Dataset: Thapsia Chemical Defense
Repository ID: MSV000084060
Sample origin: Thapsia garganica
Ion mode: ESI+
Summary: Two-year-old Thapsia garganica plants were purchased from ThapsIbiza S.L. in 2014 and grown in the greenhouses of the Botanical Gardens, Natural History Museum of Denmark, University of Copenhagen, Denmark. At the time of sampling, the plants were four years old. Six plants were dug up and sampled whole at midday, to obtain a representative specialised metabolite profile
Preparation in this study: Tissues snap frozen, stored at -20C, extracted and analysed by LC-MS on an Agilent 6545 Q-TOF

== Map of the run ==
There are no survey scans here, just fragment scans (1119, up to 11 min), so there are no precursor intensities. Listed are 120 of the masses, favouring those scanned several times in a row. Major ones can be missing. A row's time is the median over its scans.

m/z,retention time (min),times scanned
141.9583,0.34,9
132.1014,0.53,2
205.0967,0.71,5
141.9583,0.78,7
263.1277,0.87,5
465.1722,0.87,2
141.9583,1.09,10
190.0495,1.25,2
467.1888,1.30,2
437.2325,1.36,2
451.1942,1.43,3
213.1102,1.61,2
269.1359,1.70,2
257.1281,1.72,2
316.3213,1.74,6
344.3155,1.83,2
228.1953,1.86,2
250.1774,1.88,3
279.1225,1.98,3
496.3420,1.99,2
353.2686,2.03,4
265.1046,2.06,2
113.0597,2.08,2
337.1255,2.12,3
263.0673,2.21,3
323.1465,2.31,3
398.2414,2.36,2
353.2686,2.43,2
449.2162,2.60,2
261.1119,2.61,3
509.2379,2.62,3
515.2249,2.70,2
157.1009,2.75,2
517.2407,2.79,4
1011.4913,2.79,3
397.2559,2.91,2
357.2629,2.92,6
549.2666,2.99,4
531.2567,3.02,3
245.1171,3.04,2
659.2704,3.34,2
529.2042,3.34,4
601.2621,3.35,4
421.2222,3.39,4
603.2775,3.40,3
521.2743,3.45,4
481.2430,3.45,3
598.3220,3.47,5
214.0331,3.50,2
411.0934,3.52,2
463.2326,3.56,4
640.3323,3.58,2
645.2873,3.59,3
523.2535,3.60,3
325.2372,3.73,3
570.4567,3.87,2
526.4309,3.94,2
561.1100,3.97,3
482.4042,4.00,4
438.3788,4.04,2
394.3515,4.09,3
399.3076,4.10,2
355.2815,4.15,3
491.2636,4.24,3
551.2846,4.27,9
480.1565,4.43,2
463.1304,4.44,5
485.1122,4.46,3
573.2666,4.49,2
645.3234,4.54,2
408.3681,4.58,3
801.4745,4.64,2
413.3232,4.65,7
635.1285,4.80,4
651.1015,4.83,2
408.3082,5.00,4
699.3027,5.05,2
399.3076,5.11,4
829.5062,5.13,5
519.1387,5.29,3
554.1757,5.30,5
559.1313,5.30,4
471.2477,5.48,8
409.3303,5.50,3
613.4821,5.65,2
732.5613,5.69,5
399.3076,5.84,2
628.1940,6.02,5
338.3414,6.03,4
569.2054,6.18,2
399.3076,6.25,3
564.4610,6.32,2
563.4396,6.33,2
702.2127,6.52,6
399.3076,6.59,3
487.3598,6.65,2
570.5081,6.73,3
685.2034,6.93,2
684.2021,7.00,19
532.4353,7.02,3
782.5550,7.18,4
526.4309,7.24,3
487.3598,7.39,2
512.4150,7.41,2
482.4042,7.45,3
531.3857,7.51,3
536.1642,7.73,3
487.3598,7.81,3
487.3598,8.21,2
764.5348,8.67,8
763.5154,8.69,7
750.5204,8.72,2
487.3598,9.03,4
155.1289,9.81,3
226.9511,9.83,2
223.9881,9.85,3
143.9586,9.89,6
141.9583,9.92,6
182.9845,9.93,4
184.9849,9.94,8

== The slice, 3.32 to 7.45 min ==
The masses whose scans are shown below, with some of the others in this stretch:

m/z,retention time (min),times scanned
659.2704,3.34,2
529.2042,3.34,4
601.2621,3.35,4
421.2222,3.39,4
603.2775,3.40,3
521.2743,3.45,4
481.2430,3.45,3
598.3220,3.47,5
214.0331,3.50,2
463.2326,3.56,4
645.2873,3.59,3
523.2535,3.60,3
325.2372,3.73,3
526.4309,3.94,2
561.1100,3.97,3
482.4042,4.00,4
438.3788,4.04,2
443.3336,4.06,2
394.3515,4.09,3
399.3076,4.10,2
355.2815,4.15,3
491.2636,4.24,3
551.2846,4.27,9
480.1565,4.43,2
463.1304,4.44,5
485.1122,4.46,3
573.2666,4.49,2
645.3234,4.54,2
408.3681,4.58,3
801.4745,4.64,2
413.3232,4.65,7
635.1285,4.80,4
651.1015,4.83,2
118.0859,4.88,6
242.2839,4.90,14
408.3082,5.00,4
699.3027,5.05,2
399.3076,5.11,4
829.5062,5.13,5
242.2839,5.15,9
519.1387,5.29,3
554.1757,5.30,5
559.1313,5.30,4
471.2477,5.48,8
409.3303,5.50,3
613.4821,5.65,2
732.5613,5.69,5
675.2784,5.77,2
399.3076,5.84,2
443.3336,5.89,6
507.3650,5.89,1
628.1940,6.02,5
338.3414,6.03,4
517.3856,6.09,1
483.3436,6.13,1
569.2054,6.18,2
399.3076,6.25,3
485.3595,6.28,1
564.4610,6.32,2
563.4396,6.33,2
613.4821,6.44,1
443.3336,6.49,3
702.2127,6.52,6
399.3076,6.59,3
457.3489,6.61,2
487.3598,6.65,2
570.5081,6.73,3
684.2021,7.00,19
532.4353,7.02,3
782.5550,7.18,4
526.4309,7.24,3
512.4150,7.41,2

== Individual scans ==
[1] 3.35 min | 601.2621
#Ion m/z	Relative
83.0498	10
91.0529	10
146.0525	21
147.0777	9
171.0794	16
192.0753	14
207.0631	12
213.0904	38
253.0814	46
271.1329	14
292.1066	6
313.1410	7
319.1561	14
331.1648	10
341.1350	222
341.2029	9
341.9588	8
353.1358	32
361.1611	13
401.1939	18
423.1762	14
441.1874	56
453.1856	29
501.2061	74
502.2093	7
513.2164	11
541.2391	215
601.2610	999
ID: C30H42NaO11+; most likely C30H42O11 as [M+Na]+. No structure assigned.
Peak formulas, by exact mass:
601.2610 C30H42NaO11+ precursor
541.2391 C28H38NaO9+ (C2H4O2 lost)
501.2061 C25H34NaO9+
453.1856 C24H30NaO7+
423.1762 C23H28NaO6+
331.1648 C21H24NaO2+
271.1329 C17H19O3+
253.0814 C14H14NaO3+
213.0904 C14H13O2+
171.0794 C12H11O+
147.0777 C8H12NaO+
91.0529 C7H7+
83.0498 C5H7O+

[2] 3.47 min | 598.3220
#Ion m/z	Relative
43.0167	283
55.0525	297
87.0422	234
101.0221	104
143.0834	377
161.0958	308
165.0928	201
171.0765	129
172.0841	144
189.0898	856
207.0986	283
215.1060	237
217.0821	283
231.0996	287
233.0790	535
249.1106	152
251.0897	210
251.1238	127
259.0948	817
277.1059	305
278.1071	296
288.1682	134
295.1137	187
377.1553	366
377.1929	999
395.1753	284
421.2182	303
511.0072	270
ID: Composition C30H48NO11+; not identified further.
Peak formulas, by exact mass:
421.2182 C23H33O7+
377.1929 C21H29O6+
278.1071 C22H14+•
277.1059 C15H17O5+
259.0948 C15H15O4+
251.0897 C13H15O5+
249.1106 C14H17O4+
233.0790 C13H13O4+
231.0996 C14H15O3+
215.1060 C14H15O2+
189.0898 C12H13O2+
161.0958 C11H13O+
101.0221 C4H5O3+
43.0167 C2H3O+

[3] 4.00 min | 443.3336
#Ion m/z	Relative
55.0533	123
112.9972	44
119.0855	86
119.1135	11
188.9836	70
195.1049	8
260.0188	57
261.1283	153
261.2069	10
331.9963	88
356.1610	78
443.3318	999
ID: C23H48NaO6+; most likely C23H48O6 as [M+Na]+. No structure assigned. Likely class: Organooxygen compounds. This ion alone may not settle the call.
Peak formulas, by exact mass:
443.3318 C23H48NaO6+ precursor
261.2069 C14H29O4+
261.1283 C10H22NaO6+
119.0855 C9H11+
55.0533 C4H7+

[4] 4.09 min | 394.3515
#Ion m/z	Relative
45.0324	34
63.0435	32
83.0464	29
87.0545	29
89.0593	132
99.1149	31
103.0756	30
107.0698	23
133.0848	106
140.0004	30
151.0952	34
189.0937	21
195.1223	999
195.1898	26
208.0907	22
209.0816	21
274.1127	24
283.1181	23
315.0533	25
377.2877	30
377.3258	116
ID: C21H48NO5+; most likely C21H44O5 as [M+NH4]+. No structure assigned.
Peak formulas, by exact mass:
377.3258 C21H45O5+ (NH3 lost)
195.1223 C8H19O5+
Chance of each structure for C21H44O5 [M+NH4]+:
2-[2-[2-(2-tridecoxyethoxy)ethoxy]ethoxy]ethanol, CCCCCCCCCCCCCOCCOCCOCCOCCO (0.26)
2-[2-[2-[2-(11-methyldodecoxy)ethoxy]ethoxy]ethoxy]ethanol, CC(C)CCCCCCCCCCOCCOCCOCCOCCO (0.03)
something else (0.71)

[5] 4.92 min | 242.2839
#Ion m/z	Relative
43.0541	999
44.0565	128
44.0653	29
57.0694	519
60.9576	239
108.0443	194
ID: Composition C16H36N+; not identified further. Likely class: Organonitrogen compounds.
Peak formulas, by exact mass:
57.0694 C4H9+
43.0541 C3H7+

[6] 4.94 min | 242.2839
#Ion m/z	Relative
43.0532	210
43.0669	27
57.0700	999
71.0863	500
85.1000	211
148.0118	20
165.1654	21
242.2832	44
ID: Composition C16H36N+; not identified further. Likely class: Organonitrogen compounds.
Peak formulas, by exact mass:
242.2832 C16H36N+ precursor
85.1000 C6H13+
71.0863 C5H11+
57.0700 C4H9+
43.0532 C3H7+

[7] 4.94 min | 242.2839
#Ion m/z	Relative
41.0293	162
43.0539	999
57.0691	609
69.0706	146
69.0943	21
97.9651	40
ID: Composition C16H36N+; not identified further. Likely class: Organonitrogen compounds.
Peak formulas, by exact mass:
69.0706 C5H9+
57.0691 C4H9+
43.0539 C3H7+

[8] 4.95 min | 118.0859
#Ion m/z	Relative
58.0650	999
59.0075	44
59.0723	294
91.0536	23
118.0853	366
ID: Composition C5H12NO2+; not identified further. Likely class: Carboxylic acids and derivatives.
Peak formulas, by exact mass:
118.0853 C5H12NO2+ precursor
58.0650 C3H8N+ (C2H4O2 lost)

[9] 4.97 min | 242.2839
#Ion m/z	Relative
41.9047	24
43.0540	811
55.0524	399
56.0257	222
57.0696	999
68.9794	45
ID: Composition C16H36N+; not identified further.
Peak formulas, by exact mass:
57.0696 C4H9+
43.0540 C3H7+

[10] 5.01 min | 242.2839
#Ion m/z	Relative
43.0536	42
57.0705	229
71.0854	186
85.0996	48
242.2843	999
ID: Composition C16H36N+; not identified further. Likely class: Organonitrogen compounds.
Peak formulas, by exact mass:
242.2843 C16H36N+ precursor
71.0854 C5H11+
57.0705 C4H9+
43.0536 C3H7+

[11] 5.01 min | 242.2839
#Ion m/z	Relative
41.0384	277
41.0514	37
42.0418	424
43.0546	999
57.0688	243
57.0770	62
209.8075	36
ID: Composition C16H36N+; not identified further.
Peak formulas, by exact mass:
57.0688 C4H9+
43.0546 C3H7+
41.0384 C3H5+

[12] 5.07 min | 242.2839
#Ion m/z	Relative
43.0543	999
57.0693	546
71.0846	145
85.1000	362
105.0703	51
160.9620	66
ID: Composition C16H36N+; not identified further. Likely class: Organonitrogen compounds.
Peak formulas, by exact mass:
85.1000 C6H13+
71.0846 C5H11+
57.0693 C4H9+
43.0543 C3H7+

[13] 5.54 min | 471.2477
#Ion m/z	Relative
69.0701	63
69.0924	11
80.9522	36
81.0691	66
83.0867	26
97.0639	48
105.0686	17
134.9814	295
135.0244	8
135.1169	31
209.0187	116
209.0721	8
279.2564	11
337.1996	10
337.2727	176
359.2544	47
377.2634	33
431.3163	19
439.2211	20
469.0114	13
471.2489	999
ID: Tentatively CCCCCC=CCC=CCCCCCCCC(=O)OCC(O)COP(=O)(O)OC or a related isomer (C22H41O7P, [M+Na]+). Likely class: Glycerophospholipids. This scan alone may not settle the call.
Peak formulas, by exact mass:
471.2489 C22H41NaO7P+ precursor
439.2211 C21H37NaO6P+ (CH4O lost)
377.2634 C21H38NaO4+ (CH3O3P lost)
359.2544 C21H36NaO3+
209.0187 C4H11NaO6P+
135.1169 C10H15+
134.9814 CH5NaO4P+
105.0686 C8H9+
97.0639 C6H9O+
81.0691 C6H9+
69.0701 C5H9+
Chance of each structure for C22H41O7P [M+Na]+:
CCCCCC=CCC=CCCCCCCCC(=O)OCC(O)COP(=O)(O)OC (0.35)
CCCCCC=CCC=CCCCCCCCC(=O)OC(CO)COP(=O)(O)OC (in silico) (0.05)
something else (0.60)

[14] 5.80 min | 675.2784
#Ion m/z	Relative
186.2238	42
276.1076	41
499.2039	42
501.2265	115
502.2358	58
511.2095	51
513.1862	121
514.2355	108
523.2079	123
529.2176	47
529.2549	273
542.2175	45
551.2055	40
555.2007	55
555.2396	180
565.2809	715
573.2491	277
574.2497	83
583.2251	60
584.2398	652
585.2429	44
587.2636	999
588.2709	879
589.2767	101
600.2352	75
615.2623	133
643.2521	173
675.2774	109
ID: C37H40N4NaO7+; most likely C37H40N4O7 as [M+Na]+. No structure assigned. This scan alone may not settle the call.
Peak formulas, by exact mass:
675.2774 C37H40N4NaO7+ precursor
643.2521 C36H36N4NaO6+ (CH4O lost)
615.2623 C37H35N4O5+
600.2352 C36H35NNaO6+ (CH5N3O lost)
583.2251 C37H31N2O5+
276.1076 C11H18NO7+
Chance of each structure for C37H40N4O7 [M+Na]+:
C=Cc1c(C)c2cc3nc(c(C(=O)C(=O)OC)c4[nH]c(cc5nc(cc1[nH]2)C(C)=C5CC)c(C)c4C(=O)OC)C(CCC(=O)OC)C3C (0.25)
C=Cc1c(C)c2cc3nc(c4c5nc(cc6[nH]c(cc1[nH]2)c(C)c6CC)C(C)=C5C(=O)OC4(OC)C(=O)OC)C(CCC(=O)OC)C3C (0.11)
something else (0.64)

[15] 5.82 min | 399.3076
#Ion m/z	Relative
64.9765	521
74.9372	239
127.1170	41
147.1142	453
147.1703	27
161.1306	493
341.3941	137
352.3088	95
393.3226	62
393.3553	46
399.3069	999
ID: Ion formula probably C21H44NaO5+. This scan alone may not settle the call.

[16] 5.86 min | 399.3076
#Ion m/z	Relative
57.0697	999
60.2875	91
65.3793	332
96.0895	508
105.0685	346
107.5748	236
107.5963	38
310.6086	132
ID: C21H44NaO5+; most likely C21H44O5 as [M+Na]+. No structure assigned. This scan alone may not settle the call.
Peak formulas, by exact mass:
105.0685 C8H9+
57.0697 C4H9+
Chance of each structure for C21H44O5 [M+Na]+:
2-[2-[2-(2-tridecoxyethoxy)ethoxy]ethoxy]ethanol, CCCCCCCCCCCCCOCCOCCOCCOCCO (0.35)
something else (0.65)

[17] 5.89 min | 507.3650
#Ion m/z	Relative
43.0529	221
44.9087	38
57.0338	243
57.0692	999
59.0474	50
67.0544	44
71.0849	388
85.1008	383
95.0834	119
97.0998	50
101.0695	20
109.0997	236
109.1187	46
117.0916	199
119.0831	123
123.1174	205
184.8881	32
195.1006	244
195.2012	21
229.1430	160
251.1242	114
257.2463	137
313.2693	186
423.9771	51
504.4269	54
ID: Ion formula probably C28H52NaO6+.
Peak formulas, by exact mass:
257.2463 C16H33O2+
251.1242 C12H20NaO4+
229.1430 C12H21O4+
195.1006 C11H15O3+
123.1174 C9H15+
117.0916 C6H13O2+
109.0997 C8H13+
97.0998 C7H13+
85.1008 C6H13+
71.0849 C5H11+
67.0544 C5H7+
57.0692 C4H9+
57.0338 C3H5O+

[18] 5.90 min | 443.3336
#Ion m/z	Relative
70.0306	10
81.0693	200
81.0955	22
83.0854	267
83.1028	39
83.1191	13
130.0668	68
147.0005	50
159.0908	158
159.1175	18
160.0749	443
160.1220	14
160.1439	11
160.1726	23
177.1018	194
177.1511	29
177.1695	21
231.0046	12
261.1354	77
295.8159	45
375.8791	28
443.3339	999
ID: Ion formula probably C23H48NaO6+. This scan alone may not settle the call.

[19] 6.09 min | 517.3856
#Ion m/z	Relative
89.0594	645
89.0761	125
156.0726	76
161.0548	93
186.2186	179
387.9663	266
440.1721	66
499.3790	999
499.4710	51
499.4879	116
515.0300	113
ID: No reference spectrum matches. Formula candidates: C32H53O5+ 0.61. Small ions: 89.0594 C4H9O2+. Possible markers: 89.0594 (polyethylene glycol unit).

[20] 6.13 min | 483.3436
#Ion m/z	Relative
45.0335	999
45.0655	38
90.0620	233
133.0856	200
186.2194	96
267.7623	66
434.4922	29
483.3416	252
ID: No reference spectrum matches. Formula candidates: C24H52O7P+ 0.18. Small ions: 45.0335 C2H5O+.

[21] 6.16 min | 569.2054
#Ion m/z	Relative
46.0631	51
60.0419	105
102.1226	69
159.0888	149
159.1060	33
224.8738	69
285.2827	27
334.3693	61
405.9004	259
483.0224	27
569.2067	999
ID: Ion formula probably C30H34ClN2O7+. This scan alone may not settle the call.

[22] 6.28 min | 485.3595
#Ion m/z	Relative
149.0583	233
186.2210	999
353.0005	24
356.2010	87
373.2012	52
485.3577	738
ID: Ion formula probably C29H50NaO4+. This ion alone may not settle the call.

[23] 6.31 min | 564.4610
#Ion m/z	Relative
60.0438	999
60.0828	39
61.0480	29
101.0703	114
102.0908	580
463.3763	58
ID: Ion formula probably C32H63NNaO5+. This ion alone may not settle the call.
Peak formulas, by exact mass:
102.0908 C5H12NO+
60.0438 C2H6NO+

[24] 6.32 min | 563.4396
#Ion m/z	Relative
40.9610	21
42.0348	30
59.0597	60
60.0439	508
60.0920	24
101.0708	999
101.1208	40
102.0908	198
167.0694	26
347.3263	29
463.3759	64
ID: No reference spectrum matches. Formula candidates: C33H59N2O5+ 0.16. Small ions: 101.0708 C4H9N2O+, 60.0439 C2H6NO+, 59.0597 C2H7N2+.

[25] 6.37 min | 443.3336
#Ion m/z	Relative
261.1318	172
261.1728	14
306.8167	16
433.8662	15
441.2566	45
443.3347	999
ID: Ion formula probably C23H48NaO6+. Likely class: Organooxygen compounds.
Peak formulas, by exact mass:
443.3347 C23H48NaO6+ precursor
261.1318 C10H22NaO6+
Chance of each structure for C23H48O6 [M+Na]+:
2-[2-[2-[2-(2-tridecoxyethoxy)ethoxy]ethoxy]ethoxy]ethanol, CCCCCCCCCCCCCOCCOCCOCCOCCOCCO (0.28)
something else (0.72)

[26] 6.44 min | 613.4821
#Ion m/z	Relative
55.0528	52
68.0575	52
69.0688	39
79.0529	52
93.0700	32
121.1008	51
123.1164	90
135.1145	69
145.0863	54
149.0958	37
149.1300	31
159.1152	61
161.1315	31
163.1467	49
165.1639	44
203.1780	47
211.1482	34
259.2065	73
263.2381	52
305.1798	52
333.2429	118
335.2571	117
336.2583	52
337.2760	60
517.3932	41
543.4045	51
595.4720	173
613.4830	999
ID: Ion formula probably C39H65O5+.
Peak formulas, by exact mass:
613.4830 C39H65O5+ precursor
595.4720 C39H63O4+ (H2O lost)
543.4045 C34H55O5+ (C5H10 lost)
335.2571 C21H35O3+
333.2429 C21H33O3+
263.2381 C18H31O+
259.2065 C18H27O+
211.1482 C16H19+
203.1780 C15H23+
165.1639 C12H21+
163.1467 C12H19+
161.1315 C12H17+
159.1152 C12H15+
149.0958 C10H13O+
145.0863 C7H13O3+
123.1164 C9H15+
121.1008 C9H13+
93.0700 C7H9+
79.0529 C6H7+
69.0688 C5H9+

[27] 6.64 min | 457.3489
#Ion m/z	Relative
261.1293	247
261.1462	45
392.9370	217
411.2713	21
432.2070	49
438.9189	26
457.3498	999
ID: Ion formula probably C24H50NaO6+. This scan alone may not settle the call.

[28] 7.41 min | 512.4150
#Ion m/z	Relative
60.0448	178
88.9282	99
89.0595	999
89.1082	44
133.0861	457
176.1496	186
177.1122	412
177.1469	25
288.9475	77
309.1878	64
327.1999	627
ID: C26H58NO8+; most likely C26H54O8 as [M+NH4]+. No structure assigned. Likely class: Organooxygen compounds.
Peak formulas, by exact mass:
327.1999 C14H31O8+
177.1122 C8H17O4+
133.0861 C6H13O3+
89.0595 C4H9O2+

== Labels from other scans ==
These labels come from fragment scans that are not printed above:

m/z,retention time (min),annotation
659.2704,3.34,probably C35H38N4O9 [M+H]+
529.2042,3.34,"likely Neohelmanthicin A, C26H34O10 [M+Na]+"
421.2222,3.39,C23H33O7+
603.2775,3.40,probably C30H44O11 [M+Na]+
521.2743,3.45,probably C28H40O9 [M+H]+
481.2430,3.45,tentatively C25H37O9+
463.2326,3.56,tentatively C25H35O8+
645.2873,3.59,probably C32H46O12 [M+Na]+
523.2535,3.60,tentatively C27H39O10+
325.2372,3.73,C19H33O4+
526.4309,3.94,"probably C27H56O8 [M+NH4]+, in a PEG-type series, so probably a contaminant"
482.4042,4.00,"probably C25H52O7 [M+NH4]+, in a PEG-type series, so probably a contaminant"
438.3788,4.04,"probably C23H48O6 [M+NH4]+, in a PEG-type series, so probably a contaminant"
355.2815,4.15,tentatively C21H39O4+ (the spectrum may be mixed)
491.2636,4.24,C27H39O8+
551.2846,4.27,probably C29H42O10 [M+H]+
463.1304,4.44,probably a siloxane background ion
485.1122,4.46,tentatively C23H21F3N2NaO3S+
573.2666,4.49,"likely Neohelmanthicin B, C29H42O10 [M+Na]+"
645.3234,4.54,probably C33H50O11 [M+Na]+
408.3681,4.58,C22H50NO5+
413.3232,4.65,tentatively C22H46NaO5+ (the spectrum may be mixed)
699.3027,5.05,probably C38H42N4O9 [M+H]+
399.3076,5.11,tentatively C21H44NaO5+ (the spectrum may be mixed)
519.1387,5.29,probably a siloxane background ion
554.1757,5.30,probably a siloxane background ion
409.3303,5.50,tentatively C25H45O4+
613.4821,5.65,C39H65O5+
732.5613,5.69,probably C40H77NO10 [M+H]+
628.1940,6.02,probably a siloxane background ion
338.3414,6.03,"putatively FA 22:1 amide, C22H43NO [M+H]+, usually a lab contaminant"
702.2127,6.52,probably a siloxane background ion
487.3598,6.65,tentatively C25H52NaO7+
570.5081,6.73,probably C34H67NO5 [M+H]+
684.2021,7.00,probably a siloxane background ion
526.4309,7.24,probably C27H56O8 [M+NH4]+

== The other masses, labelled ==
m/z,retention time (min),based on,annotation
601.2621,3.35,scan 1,probably C30H42O11 [M+Na]+
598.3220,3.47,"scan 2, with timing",probably [M+NH4]+ of the molecule that gives 603.2775 (C30H44O11)
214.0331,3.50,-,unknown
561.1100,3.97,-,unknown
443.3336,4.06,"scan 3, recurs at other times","probably C23H48O6 [M+Na]+ (perhaps background, or a peak's tail)"
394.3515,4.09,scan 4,"probably C21H44O5 [M+NH4]+, in a PEG-type series, so probably a contaminant"
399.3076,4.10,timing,"probably [M+Na]+ of the molecule that gives 394.3515 (C21H44O5), in a PEG-type series, so probably a contaminant"
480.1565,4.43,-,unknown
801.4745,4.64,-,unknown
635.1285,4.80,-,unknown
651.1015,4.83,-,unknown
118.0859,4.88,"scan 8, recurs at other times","C5H12NO2+ (perhaps background, or a peak's tail)"
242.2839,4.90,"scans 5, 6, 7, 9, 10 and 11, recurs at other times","C16H36N+ (perhaps background, or a peak's tail)"
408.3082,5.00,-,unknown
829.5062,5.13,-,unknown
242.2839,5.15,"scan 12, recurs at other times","C16H36N+ (perhaps background, or a peak's tail)"
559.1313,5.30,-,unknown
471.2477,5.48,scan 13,"tentatively CCCCCC=CCC=CCCCCCCCC(=O)OCC(O)COP(=O)(O)OC or an isomer, C22H41O7P [M+Na]+"
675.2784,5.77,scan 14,probably C37H40N4O7 [M+Na]+
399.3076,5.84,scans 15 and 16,probably C21H44O5 [M+Na]+
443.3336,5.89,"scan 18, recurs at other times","tentatively C23H48NaO6+ (perhaps background, or a peak's tail)"
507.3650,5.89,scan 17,tentatively C28H52NaO6+
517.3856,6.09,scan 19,unknown
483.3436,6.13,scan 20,unknown
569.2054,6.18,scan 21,tentatively C30H34ClN2O7+
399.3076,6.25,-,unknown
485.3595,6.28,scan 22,tentatively C29H50NaO4+
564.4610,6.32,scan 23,tentatively C32H63NNaO5+
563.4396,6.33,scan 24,unknown
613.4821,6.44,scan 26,tentatively C39H65O5+
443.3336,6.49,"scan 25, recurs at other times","tentatively C23H48NaO6+ (perhaps background, or a peak's tail)"
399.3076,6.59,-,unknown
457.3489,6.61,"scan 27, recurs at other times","tentatively C24H50NaO6+ (perhaps background, or a peak's tail)"
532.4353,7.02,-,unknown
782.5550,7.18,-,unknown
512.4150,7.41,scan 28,probably C26H54O8 [M+NH4]+

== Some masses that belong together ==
- At 3.40 min, 2 masses probably come from one molecule, C30H44O11: 603.2775 [M+Na]+ and 598.3220 [M+NH4]+.
- At 4.09 min, 2 masses probably come from one molecule, C21H44O5, in a PEG-type series, so probably a contaminant: 394.3515 [M+NH4]+ and 399.3076 [M+Na]+.